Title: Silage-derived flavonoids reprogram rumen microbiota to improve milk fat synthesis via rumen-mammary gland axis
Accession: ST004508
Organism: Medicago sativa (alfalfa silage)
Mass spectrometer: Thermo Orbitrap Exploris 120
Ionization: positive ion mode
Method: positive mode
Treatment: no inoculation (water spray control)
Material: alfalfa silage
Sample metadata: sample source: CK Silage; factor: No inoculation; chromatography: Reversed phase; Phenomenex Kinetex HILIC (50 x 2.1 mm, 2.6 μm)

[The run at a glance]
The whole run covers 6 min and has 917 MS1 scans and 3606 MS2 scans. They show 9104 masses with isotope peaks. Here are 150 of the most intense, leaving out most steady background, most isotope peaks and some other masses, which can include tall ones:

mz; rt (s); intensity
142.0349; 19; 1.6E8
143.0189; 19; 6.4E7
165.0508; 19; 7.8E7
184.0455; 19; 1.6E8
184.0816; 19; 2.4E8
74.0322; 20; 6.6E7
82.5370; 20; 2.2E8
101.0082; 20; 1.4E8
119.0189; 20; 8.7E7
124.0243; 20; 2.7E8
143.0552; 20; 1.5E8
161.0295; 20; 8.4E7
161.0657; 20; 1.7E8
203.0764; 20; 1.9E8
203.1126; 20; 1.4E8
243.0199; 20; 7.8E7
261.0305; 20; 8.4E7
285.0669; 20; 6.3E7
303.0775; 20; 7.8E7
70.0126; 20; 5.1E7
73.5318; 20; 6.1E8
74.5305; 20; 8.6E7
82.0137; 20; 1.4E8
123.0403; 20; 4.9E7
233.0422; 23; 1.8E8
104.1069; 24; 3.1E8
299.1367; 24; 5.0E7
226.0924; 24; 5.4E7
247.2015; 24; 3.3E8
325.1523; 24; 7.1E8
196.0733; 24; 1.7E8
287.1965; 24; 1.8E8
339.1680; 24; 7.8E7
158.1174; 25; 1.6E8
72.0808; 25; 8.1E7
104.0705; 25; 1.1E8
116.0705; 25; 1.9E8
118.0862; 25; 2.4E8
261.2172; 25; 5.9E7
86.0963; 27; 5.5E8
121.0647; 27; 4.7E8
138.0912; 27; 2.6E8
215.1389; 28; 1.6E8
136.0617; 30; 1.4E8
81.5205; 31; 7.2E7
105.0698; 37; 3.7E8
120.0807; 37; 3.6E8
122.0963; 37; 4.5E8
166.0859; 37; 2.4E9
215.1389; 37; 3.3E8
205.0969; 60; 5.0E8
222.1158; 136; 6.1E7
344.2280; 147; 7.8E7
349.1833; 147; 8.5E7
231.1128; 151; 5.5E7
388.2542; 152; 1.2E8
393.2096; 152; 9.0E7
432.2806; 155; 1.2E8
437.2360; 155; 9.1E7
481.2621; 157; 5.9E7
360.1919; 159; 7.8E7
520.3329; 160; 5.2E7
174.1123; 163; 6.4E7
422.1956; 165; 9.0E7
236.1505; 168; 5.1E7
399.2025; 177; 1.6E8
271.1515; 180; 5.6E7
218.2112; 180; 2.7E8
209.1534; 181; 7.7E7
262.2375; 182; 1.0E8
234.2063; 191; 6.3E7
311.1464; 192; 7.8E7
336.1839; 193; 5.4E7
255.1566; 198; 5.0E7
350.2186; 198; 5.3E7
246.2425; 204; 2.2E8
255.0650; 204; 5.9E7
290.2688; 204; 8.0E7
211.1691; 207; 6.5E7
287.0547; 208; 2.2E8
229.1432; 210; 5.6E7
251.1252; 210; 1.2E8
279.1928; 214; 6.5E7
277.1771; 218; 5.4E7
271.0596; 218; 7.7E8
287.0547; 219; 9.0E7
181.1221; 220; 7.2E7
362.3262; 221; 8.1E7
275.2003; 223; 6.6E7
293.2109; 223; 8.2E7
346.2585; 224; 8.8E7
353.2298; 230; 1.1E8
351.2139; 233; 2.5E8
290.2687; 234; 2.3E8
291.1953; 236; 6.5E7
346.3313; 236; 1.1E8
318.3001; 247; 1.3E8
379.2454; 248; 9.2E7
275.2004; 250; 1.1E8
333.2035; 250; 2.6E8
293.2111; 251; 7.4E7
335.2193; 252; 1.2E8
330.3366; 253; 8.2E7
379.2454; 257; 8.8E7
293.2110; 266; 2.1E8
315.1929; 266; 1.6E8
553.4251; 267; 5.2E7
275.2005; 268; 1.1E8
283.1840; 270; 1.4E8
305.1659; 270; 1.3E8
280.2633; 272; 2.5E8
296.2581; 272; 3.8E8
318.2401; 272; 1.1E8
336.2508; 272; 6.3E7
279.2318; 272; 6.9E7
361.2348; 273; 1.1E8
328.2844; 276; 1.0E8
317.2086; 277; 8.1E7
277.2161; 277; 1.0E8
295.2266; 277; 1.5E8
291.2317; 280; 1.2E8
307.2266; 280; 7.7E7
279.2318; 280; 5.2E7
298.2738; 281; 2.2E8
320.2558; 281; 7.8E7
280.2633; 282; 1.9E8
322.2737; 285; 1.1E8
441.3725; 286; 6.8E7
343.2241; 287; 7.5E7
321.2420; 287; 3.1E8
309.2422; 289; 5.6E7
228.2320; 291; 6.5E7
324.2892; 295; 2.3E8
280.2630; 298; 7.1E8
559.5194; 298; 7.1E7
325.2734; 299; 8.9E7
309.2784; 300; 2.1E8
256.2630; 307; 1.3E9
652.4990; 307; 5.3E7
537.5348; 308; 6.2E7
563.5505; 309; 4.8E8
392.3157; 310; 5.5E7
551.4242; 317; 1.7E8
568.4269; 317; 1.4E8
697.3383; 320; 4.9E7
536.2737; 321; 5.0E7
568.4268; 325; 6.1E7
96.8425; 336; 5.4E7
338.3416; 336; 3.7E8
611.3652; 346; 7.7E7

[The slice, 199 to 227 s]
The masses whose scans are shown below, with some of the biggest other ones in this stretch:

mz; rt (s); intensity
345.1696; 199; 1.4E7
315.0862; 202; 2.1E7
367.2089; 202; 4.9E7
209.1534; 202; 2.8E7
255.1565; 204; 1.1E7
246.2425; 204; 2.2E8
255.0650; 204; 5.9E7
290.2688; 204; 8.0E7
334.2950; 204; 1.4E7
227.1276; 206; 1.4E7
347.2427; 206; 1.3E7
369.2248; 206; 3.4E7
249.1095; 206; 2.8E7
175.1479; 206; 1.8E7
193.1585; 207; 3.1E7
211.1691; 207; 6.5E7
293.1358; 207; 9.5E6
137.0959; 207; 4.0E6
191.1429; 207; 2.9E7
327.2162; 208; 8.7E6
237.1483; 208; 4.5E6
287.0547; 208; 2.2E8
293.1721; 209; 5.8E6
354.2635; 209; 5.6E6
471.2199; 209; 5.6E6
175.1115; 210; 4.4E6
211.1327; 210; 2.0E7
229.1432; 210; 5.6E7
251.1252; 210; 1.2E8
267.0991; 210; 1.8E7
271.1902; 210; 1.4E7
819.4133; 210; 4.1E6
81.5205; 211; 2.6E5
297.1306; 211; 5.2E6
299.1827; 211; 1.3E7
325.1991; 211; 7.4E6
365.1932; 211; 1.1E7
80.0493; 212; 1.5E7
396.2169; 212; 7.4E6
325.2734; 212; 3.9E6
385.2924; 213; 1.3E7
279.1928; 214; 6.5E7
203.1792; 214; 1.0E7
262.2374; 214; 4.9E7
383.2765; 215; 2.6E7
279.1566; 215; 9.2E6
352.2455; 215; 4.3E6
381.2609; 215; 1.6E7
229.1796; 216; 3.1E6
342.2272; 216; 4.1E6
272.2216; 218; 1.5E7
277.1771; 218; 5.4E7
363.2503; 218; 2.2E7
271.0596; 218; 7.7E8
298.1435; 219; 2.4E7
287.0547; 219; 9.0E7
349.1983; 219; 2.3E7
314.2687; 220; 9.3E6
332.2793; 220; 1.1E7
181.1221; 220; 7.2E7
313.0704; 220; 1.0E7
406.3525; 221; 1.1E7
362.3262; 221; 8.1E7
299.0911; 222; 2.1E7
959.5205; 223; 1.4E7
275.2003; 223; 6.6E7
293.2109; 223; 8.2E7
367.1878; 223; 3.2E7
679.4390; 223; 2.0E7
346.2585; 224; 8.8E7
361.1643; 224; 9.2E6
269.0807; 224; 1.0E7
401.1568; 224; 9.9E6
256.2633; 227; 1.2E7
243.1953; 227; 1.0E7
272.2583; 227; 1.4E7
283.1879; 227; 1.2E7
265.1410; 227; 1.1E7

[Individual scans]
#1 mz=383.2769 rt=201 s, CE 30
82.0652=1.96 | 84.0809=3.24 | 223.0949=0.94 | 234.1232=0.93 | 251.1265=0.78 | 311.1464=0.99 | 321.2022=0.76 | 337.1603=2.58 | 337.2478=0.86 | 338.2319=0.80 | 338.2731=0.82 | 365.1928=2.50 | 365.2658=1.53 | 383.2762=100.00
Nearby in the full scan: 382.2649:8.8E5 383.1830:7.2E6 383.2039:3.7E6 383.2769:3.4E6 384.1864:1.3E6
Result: Precursor loses H2O to 365.2658. By mass alone: 84.0809 C5H10N+, 82.0652 C5H8N+. Often a marker: 84.0809 (lysine or pipecolate immonium); isomers are possible. The spectrum may be mixed.

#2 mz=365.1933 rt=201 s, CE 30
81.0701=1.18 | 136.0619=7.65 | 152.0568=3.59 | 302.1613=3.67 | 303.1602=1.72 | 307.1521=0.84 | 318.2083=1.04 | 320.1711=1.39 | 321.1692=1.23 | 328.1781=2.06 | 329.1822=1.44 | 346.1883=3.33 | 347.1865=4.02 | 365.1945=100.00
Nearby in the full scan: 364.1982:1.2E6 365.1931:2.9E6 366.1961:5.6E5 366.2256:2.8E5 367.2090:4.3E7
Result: Tentative composition C18H30NaO6+. Another ion of the same compound would help confirm this.

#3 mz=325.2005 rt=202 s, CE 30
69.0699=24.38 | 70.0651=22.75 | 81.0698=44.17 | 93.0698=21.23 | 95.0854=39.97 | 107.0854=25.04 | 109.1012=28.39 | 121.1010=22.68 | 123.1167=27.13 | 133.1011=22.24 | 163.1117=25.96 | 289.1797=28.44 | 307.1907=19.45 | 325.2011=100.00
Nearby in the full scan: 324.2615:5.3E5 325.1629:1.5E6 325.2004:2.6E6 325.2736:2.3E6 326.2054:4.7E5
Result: Precursor loses H2O to 307.1907, 2 H2O to 289.1797. By mass alone: 163.1117 C11H15O+, 123.1167 C9H15+, 109.1012 C8H13+, 95.0854 C7H11+, 81.0698 C6H9+. The spectrum may be mixed.

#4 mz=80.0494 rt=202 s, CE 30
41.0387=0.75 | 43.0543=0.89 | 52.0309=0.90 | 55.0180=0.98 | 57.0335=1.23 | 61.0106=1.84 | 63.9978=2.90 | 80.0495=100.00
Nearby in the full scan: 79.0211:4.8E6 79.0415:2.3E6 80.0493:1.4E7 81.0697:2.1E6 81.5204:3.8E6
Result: Tentative composition C5H6N+.

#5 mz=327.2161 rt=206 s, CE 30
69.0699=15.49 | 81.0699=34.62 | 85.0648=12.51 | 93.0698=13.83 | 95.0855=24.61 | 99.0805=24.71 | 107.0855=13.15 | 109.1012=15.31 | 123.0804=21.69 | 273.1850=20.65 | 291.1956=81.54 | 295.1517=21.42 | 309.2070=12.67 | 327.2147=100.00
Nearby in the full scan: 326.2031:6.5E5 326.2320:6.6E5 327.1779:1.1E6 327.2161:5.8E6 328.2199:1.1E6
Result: Precursor loses 2 H2O to 291.1956, 3 H2O to 273.1850. By mass alone: 123.0804 C8H11O+, 99.0805 C6H11O+, 95.0855 C7H11+, 81.0699 C6H9+, 69.0699 C5H9+.

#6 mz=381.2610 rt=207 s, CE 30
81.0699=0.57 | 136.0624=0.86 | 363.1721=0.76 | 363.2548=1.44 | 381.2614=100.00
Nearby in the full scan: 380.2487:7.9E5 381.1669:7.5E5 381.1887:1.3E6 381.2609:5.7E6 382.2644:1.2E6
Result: Tentative composition C20H38NaO5+. A better scan would help confirm this.

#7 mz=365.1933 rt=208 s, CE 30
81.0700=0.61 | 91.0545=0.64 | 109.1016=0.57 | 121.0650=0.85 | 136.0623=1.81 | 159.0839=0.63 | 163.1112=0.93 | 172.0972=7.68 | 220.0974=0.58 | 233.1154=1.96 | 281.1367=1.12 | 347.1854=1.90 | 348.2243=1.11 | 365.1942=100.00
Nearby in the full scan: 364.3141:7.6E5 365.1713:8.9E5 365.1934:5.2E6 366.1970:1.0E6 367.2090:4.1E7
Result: The ion is C18H30NaO6+. A better scan would help confirm this.

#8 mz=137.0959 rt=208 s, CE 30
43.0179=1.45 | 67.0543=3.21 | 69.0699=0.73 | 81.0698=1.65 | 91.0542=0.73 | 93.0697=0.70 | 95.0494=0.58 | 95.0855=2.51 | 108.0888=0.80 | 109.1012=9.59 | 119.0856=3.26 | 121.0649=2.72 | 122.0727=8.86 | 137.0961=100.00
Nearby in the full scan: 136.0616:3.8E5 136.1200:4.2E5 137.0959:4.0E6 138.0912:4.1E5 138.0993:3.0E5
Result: The ion is C9H13O+. Estimated probability 1.00.

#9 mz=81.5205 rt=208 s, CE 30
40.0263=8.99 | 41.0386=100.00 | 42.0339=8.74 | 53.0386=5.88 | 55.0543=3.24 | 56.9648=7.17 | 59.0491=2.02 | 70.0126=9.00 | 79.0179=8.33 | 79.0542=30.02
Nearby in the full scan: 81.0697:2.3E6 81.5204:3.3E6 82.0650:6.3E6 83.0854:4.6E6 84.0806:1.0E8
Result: Unknown. The spectrum may be mixed.

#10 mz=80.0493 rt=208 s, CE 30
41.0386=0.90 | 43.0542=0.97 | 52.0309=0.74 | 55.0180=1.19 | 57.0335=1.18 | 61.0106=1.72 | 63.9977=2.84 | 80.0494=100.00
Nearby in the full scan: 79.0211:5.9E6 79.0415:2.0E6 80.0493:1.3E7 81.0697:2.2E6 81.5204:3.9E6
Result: Tentative composition C5H6N+.

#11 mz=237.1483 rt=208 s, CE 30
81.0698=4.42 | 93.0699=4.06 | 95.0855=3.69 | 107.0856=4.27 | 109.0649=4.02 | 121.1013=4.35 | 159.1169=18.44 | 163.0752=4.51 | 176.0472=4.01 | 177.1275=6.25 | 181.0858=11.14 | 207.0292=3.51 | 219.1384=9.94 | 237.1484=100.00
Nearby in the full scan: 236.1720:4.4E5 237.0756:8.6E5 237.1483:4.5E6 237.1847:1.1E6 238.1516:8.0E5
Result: C14H21O3+; most likely C14H20O3 as [M+H]+. No structure assigned. Estimated probability 0.87.

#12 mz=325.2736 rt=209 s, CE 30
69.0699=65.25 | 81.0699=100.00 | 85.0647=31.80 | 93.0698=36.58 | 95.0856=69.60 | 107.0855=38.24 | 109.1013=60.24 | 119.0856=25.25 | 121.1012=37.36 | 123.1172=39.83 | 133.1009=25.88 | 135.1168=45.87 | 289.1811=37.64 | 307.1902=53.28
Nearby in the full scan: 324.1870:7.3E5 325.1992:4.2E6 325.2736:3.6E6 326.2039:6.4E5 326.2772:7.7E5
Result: By mass alone: 135.1168 C10H15+, 109.1013 C8H13+, 95.0856 C7H11+, 81.0699 C6H9+, 69.0699 C5H9+. The spectrum may be mixed.

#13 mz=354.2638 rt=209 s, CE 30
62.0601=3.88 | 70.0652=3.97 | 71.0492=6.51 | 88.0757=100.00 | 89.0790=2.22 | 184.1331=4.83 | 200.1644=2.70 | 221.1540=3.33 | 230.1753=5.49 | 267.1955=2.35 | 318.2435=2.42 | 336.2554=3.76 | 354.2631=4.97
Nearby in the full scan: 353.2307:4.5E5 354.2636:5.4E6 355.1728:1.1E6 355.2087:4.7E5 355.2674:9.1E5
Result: Assigned product ions: 230.1753 C12H24NO3+, 88.0757 C4H10NO+, 71.0492 C4H7O+. C20H36NO4+; most likely C20H35NO4 as [M+H]+. No structure assigned. Estimated probability 0.89.

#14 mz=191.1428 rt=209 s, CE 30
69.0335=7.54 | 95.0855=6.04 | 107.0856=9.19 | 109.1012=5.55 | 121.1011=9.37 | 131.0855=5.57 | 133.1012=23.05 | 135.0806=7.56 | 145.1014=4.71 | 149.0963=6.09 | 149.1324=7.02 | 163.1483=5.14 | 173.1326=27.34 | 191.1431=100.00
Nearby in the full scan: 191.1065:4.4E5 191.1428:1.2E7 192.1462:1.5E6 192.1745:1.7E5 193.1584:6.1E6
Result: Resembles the [M+H-2H2O]+ spectrum of Dihydrojasmonic Acid (CCCCCC1C(=O)CCC1CC(=O)O, m/z 177.1274); the precursor differs by +CH2. That gives C13H19O+. Likely change: one more CH2 (methylated form or homolog). The scaffold is a hypothesis.

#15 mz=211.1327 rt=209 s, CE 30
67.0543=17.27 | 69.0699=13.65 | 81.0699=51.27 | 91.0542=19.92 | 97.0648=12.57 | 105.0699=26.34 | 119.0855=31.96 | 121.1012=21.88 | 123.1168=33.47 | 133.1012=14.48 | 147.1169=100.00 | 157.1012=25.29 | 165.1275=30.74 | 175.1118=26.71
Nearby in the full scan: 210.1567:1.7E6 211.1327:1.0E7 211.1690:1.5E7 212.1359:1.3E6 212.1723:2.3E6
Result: Assigned product ions: 147.1169 C11H15+, 123.1168 C9H15+, 81.0699 C6H9+. The ion is C12H19O3+. Estimated probability 1.00.

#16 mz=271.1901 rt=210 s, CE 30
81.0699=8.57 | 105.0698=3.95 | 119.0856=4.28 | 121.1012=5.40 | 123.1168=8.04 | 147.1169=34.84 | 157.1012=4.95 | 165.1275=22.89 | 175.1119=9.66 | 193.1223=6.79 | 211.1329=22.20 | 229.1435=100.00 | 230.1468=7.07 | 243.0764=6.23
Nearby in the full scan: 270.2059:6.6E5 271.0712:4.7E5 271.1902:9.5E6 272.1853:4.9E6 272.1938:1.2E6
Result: C15H27O4+; most likely C15H26O4 as [M+H]+. No structure assigned. Estimated probability 0.96.

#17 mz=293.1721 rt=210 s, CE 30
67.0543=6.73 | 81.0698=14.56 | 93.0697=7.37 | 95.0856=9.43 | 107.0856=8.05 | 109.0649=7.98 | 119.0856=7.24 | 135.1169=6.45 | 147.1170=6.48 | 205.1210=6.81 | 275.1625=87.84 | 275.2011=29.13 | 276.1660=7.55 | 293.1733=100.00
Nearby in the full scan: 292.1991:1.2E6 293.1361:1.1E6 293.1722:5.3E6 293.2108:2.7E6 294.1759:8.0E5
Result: Elutes with scan 16, and together they fit one molecule, C15H26O4, as [M+H]+ there and [M+Na]+ here. That would make the ion C15H26NaO4+.

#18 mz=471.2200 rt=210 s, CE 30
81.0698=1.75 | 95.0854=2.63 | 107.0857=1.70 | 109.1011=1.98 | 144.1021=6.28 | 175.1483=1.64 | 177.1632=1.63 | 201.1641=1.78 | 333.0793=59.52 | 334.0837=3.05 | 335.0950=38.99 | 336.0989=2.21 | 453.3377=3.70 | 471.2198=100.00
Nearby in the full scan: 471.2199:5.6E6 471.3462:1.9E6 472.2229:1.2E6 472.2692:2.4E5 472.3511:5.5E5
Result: Fragment formulas: 335.0950 C11H20NaO10+, 333.0793 C11H18NaO10+, 95.0854 C7H11+. C21H36NaO10+; most likely C21H36O10 as [M+Na]+. No structure assigned. Estimated probability 0.94.
Chance of each structure for C21H36O10 [M+Na]+:
CC(C)=CCCC(C)=CCOC1OC(COC2OC(CO)C(O)C2O)C(O)C(O)C1O, p=9%
Linalyl beta-vicianoside, C=CC(C)(CCC=C(C)C)OC1OC(COC2OCC(O)C(O)C2O)C(O)C(O)C1O, p=6%
C=CC(C)(CCC=C(C)C)OC1OC(COC2OC(CO)C(O)C2O)C(O)C(O)C1O, p=5%
C=CC(C)(CCC=C(C)C)OC1OC(COC2OCC(O)(CO)C2O)C(O)C(O)C1O, p=4%
not listed, p=76%

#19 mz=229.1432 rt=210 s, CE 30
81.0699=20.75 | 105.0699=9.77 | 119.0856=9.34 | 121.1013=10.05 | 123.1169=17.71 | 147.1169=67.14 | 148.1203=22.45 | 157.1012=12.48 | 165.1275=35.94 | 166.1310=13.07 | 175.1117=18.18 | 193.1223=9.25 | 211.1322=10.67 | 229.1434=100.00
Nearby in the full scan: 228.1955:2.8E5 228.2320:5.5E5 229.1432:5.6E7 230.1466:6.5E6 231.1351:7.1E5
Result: Precursor loses H2O to 211.1322, 2 H2O to 193.1223, 3 H2O to 175.1117, CH2O2 + H2O to 165.1275. Likely the lipid FA 12:2;O2 (C12H20O4, [M+H]+). Estimated probability 0.75.

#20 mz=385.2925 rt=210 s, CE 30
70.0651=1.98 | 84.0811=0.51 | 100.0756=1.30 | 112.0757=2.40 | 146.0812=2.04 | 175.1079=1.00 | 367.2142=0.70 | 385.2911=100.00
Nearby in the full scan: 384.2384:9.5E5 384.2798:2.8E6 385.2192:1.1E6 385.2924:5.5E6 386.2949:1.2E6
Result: By mass alone: 146.0812 C6H12NO3+, 112.0757 C6H10NO+, 100.0756 C5H10NO+, 84.0811 C5H10N+, 70.0651 C4H8N+. Often a marker: 84.0811 (lysine or pipecolate immonium), 70.0651 (proline immonium); isomers are possible.

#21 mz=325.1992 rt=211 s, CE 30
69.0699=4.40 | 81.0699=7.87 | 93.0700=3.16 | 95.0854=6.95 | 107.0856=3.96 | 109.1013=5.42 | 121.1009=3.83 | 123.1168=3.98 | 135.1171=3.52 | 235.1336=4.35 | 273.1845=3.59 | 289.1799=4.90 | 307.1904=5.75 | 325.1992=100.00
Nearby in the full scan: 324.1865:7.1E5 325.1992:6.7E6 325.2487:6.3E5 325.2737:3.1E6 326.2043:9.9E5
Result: Tentative composition C16H30NaO5+. This spectrum alone may not be enough to confirm it. Estimated probability 0.58.

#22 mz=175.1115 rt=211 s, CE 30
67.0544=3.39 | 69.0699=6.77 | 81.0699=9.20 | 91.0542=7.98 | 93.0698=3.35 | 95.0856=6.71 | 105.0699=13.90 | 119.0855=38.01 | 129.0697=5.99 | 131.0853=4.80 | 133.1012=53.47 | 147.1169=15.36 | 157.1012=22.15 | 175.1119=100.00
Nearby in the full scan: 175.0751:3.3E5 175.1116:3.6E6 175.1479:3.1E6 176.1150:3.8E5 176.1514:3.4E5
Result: Elutes with scan 19, which has this ion among its fragments, so it may be a piece formed before the scan. Going by this scan only: Fragments: 157.1012 C12H13+, 147.1169 C11H15+, 133.1012 C10H13+, 119.0855 C9H11+, 105.0699 C8H9+, 81.0699 C6H9+. The ion is C12H15O+. Possibly formed in the source. Estimated probability 1.00.

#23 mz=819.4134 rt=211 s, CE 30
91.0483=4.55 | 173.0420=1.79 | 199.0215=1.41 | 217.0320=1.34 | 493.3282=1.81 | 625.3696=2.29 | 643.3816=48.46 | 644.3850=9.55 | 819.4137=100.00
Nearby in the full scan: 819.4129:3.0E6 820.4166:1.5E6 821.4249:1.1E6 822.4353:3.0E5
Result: Fragments: 643.3816 C35H56NaO9+, 625.3696 C35H54NaO8+. C41H64NaO15+; most likely C41H64O15 as [M+Na]+. No structure assigned. Estimated probability 0.94.

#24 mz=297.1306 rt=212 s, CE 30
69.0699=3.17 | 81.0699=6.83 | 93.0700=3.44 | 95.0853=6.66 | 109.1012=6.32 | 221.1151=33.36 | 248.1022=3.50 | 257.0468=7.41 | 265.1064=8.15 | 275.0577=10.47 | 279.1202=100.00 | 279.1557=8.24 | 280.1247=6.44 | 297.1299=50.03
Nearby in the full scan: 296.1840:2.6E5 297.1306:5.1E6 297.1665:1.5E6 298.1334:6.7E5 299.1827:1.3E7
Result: Fragments: 279.1202 C13H20NaO5+, 221.1151 C11H18NaO3+, 81.0699 C6H9+. C13H22NaO6+; most likely C13H22O6 as [M+Na]+. No structure assigned. Estimated probability 0.97.

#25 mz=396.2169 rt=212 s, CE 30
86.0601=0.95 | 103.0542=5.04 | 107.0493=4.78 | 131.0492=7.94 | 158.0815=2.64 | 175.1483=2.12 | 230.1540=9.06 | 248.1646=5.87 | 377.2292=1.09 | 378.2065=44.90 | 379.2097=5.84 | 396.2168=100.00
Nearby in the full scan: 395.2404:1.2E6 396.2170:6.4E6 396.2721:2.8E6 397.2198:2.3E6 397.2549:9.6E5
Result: Tentative composition C24H30NO4+. Estimated probability 0.80.

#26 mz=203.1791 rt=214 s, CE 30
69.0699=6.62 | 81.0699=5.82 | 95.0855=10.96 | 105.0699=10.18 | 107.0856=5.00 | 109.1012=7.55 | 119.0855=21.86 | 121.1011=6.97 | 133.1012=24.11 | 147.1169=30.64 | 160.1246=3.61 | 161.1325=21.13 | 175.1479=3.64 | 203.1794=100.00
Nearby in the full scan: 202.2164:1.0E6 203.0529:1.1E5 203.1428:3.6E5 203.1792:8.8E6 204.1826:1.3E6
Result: The ion is C15H23+. Estimated probability 1.00.

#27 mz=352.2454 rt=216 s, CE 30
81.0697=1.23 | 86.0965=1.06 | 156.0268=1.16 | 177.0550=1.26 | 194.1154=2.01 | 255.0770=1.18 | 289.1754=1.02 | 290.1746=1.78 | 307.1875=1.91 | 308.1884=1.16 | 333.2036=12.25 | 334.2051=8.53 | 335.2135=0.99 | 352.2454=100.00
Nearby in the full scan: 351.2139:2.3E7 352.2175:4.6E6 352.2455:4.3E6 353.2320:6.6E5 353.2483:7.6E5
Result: By mass alone: 86.0965 C5H12N+, 81.0697 C6H9+. The spectrum may be mixed.

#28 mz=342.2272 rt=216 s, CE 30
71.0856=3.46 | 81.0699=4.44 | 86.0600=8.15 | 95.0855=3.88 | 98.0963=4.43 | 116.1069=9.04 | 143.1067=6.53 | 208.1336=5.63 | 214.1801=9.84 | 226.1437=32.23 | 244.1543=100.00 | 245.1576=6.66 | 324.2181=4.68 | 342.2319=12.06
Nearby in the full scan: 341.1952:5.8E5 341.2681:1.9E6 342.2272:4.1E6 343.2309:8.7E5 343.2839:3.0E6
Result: Tentative composition C18H32NO5+. Estimated probability 0.82.

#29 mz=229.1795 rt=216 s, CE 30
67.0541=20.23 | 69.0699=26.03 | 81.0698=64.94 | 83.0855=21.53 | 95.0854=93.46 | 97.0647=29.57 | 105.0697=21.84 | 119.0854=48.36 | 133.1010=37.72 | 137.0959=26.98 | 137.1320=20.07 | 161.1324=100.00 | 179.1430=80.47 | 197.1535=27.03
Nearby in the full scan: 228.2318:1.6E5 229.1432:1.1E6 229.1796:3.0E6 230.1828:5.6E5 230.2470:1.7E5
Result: Precursor loses CH4O to 197.1535. By mass alone: 97.0647 C6H9O+, 95.0854 C7H11+, 83.0855 C6H11+, 81.0698 C6H9+, 69.0699 C5H9+.

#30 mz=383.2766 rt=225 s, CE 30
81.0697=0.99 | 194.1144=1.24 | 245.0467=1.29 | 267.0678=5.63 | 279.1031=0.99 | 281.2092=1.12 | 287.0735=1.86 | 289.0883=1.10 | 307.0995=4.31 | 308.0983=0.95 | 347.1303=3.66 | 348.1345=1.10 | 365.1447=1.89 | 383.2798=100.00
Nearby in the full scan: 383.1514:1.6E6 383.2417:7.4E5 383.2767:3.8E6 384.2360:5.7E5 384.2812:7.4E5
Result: By mass alone: 81.0697 C6H9+.

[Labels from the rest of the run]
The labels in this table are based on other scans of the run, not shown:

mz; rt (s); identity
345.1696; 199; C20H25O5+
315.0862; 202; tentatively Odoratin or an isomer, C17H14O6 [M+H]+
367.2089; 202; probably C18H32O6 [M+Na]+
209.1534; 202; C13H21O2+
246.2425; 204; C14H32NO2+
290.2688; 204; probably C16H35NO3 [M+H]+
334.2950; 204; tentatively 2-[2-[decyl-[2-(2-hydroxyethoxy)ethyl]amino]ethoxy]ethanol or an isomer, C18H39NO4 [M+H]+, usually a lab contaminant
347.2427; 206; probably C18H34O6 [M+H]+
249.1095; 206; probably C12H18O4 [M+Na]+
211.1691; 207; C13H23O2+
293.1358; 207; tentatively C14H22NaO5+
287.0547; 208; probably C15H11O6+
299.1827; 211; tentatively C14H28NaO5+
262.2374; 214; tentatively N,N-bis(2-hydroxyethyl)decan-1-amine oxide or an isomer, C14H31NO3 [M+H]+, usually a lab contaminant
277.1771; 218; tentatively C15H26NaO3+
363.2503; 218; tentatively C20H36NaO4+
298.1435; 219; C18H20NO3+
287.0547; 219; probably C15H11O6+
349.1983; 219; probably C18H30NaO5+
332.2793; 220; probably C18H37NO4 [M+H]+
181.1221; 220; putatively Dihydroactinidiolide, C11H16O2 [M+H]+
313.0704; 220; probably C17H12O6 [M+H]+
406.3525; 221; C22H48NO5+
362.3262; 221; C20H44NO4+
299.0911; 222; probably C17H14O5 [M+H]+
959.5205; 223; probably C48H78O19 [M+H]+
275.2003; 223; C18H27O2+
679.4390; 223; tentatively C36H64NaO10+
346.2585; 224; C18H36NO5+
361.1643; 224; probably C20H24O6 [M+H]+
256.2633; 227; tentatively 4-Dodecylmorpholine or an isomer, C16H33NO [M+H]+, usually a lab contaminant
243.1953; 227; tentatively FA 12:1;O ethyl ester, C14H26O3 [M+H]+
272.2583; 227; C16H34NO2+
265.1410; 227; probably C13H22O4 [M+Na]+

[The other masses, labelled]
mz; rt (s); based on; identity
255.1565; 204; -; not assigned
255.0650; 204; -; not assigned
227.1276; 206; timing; probably [M+H]+ of the molecule that gives 249.1095 (C12H18O4)
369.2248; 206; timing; probably [M+Na]+ of the molecule that gives 347.2427 (C18H34O6)
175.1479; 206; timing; probably [M+H-2H2O]+ of the molecule that gives 211.1691 (C13H22O2)
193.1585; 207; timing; probably [M+H-H2O]+ of the molecule that gives 211.1691 (C13H22O2)
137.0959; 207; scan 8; C9H13O+
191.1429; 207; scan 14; C13H19O+
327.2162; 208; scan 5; not assigned
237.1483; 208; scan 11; probably C14H20O3 [M+H]+
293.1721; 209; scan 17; probably C15H26O4 [M+Na]+
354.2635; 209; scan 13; probably C20H35NO4 [M+H]+
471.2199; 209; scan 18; probably C21H36O10 [M+Na]+
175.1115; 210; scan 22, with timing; C12H15O+, probably an in-source fragment of the molecule that gives 229.1432 (likely FA 12:2;O2)
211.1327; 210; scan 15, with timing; probably [M+H-H2O]+ of the molecule that gives 229.1432 (likely FA 12:2;O2)
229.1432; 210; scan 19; likely FA 12:2;O2, C12H20O4 [M+H]+
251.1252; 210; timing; probably [M+Na]+ of the molecule that gives 229.1432 (likely FA 12:2;O2)
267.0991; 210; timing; probably [M+K]+ of the molecule that gives 229.1432 (likely FA 12:2;O2)
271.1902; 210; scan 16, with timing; probably [M+H]+ of the molecule that gives 293.1721 (C15H26O4)
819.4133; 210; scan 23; probably C41H64O15 [M+Na]+
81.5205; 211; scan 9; not assigned
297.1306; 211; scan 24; probably C13H22O6 [M+Na]+
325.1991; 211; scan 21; tentatively C16H30NaO5+
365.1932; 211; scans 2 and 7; tentatively C18H30NaO6+
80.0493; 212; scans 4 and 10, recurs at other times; tentatively C5H6N+ (perhaps background, or a peak's tail)
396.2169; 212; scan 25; tentatively C24H30NO4+
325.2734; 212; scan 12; not assigned
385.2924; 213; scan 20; not assigned
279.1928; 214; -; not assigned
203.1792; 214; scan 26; C15H23+
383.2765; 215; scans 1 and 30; not assigned
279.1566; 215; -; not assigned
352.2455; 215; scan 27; not assigned
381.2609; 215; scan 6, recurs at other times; tentatively C20H38NaO5+ (perhaps background, or a peak's tail)
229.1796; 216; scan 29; not assigned
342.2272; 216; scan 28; tentatively C18H32NO5+
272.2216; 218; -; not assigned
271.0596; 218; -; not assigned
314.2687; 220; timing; probably [M+H-H2O]+ of the molecule that gives 332.2793 (C18H37NO4)
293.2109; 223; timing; probably [M+H-2H2O]+ of the molecule that gives 346.2585 (C18H32O5)
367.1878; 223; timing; probably [M+K]+ of the molecule that gives 346.2585 (C18H32O5)
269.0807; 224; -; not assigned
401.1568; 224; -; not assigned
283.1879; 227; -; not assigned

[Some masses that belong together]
- At 206 s, 2 masses probably come from one molecule, C18H34O6: 347.2427 [M+H]+ and 369.2248 [M+Na]+.
- At 206 s, 2 masses probably come from one molecule, C12H18O4: 249.1095 [M+Na]+ and 227.1276 [M+H]+.
- At 207 s, 3 masses probably come from one molecule, C13H22O2: 211.1691 [M+H]+, 193.1585 [M+H-H2O]+ and 175.1479 [M+H-2H2O]+.
- At 209 s, 2 masses probably come from one molecule, C15H26O4: 293.1721 [M+Na]+ and 271.1902 [M+H]+.
- At 210 s, 5 masses probably come from one molecule, likely FA 12:2;O2 (C12H20O4): 229.1432 [M+H]+, 251.1252 [M+Na]+, 267.0991 [M+K]+, 211.1327 [M+H-H2O]+ and 175.1115 fragment.
- At 220 s, 2 masses probably come from one molecule, C18H37NO4: 332.2793 [M+H]+ and 314.2687 [M+H-H2O]+.
- At 224 s, 3 masses probably come from one molecule, C18H32O5: 346.2585 [M+NH4]+, 367.1878 [M+K]+ and 293.2109 [M+H-2H2O]+.